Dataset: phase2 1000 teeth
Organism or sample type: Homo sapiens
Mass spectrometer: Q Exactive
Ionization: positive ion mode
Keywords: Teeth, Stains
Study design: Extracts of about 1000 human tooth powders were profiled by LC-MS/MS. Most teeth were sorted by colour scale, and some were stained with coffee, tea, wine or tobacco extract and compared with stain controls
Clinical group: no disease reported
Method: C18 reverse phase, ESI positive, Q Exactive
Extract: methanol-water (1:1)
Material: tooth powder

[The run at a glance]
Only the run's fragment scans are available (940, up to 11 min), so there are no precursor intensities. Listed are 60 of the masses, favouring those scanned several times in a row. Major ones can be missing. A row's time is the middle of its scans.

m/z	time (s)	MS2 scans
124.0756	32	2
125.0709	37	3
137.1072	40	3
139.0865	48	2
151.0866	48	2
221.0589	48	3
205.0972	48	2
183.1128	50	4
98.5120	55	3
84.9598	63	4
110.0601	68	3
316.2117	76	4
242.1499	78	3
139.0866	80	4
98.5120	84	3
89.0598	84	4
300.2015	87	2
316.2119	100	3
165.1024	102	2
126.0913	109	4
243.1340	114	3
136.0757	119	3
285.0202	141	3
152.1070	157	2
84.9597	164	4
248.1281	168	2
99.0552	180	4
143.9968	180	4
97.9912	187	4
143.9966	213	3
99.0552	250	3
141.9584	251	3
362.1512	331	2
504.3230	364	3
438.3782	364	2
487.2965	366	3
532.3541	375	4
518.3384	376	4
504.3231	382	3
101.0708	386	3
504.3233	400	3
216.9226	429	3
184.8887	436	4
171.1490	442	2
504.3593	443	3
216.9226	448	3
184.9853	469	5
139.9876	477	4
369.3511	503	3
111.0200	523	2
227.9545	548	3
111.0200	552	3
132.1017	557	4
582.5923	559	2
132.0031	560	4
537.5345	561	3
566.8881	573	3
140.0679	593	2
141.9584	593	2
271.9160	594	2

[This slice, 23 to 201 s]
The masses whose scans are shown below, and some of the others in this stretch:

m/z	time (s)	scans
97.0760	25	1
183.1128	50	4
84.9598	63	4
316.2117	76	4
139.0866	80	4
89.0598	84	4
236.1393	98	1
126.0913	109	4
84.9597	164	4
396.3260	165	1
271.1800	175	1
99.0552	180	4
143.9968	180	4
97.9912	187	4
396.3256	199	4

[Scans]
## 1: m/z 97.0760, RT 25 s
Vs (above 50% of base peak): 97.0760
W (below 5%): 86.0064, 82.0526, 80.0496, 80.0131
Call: The ion is C5H9N2+.
Peak formulas, by exact mass: 80.0496 C5H6N+ loss of NH3; 97.0760 precursor

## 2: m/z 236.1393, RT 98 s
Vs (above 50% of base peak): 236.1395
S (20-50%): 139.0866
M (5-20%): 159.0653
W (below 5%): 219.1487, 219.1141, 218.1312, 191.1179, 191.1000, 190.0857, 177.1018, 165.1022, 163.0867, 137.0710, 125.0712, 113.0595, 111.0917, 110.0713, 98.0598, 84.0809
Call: The ion is C12H18N3O2+.
Peak formulas, by exact mass: 84.0809 C5H10N+; 98.0598 C5H8NO+; 110.0713 C5H8N3+; 111.0917 C6H11N2+; 113.0595 C6H9O2+; 125.0712 C6H9N2O+; 137.0710 C7H9N2O+ loss of C5H9NO; 139.0866 C7H11N2O+ loss of C5H7NO; 163.0867 C9H11N2O+ loss of C3H7NO; 165.1022 C9H13N2O+ loss of C3H5NO; 177.1018 C10H13N2O+ loss of C2H5NO; 190.0857 C11H12NO2+ loss of CH6N2; 191.1179 C11H15N2O+ loss of CH3NO; 236.1395 precursor

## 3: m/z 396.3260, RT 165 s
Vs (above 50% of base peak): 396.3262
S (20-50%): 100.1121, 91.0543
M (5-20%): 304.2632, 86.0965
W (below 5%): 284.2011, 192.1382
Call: Ion C27H42NO+, likely [M]+ of C27H42NO; structure open. Likely class: Benzene and substituted derivatives.
Peak formulas, by exact mass: 86.0965 C5H12N+; 91.0543 C7H7+; 100.1121 C6H14N+; 192.1382 C12H18NO+; 284.2011 C19H26NO+; 304.2632 C20H34NO+ loss of C7H8; 396.3262 precursor
Structure candidates for C27H42NO [M]+, most likely first: 0.50 CC[N+](CC)(CCOc1ccc(C(C)(C)CC(C)(C)C)cc1)Cc1ccccc1; 0.23 octafonium, CC[N+](CC)(CCOc1ccc(CC(C)(C)CC(C)C)cc1)Cc1ccccc1; 0.27 none of these

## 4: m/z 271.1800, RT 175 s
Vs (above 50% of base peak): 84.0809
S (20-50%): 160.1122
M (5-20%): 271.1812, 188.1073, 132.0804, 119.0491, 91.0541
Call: Formula only (level 4): C17H22N2O, [M+H]+.
Peak formulas, by exact mass: 84.0809 C5H10N+; 91.0541 C7H7+; 119.0491 C8H7O+; 132.0804 C9H10N+; 160.1122 C11H14N+; 188.1073 C12H14NO+ loss of C5H9N; 271.1812 precursor

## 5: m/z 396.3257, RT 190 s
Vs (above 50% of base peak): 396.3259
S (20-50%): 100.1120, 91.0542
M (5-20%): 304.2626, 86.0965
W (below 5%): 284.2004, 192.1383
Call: Ion C27H42NO+, likely [M]+ of C27H42NO; structure open.
Peak formulas, by exact mass: 86.0965 C5H12N+; 91.0542 C7H7+; 100.1120 C6H14N+; 192.1383 C12H18NO+; 284.2004 C19H26NO+; 304.2626 C20H34NO+ loss of C7H8; 396.3259 precursor
Structure candidates for C27H42NO [M]+, most likely first: 0.50 CC[N+](CC)(CCOc1ccc(C(C)(C)CC(C)(C)C)cc1)Cc1ccccc1; 0.23 octafonium, CC[N+](CC)(CCOc1ccc(CC(C)(C)CC(C)C)cc1)Cc1ccccc1; 0.27 none of these

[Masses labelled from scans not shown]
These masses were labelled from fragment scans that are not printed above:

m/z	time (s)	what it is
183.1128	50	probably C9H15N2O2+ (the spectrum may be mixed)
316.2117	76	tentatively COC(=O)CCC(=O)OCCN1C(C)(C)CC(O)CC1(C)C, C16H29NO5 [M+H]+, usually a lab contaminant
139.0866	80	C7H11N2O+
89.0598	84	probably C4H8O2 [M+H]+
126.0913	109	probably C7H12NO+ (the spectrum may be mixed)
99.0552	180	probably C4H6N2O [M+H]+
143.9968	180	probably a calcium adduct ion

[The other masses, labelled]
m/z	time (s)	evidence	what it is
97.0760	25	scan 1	C5H9N2+
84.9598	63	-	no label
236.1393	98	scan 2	C12H18N3O2+
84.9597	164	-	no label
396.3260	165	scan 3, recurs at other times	probably C27H42NO [M]+ (perhaps background, or a peak's tail)
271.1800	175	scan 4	probably C17H22N2O [M+H]+
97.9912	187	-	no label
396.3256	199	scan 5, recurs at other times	probably C27H42NO [M]+ (perhaps background, or a peak's tail)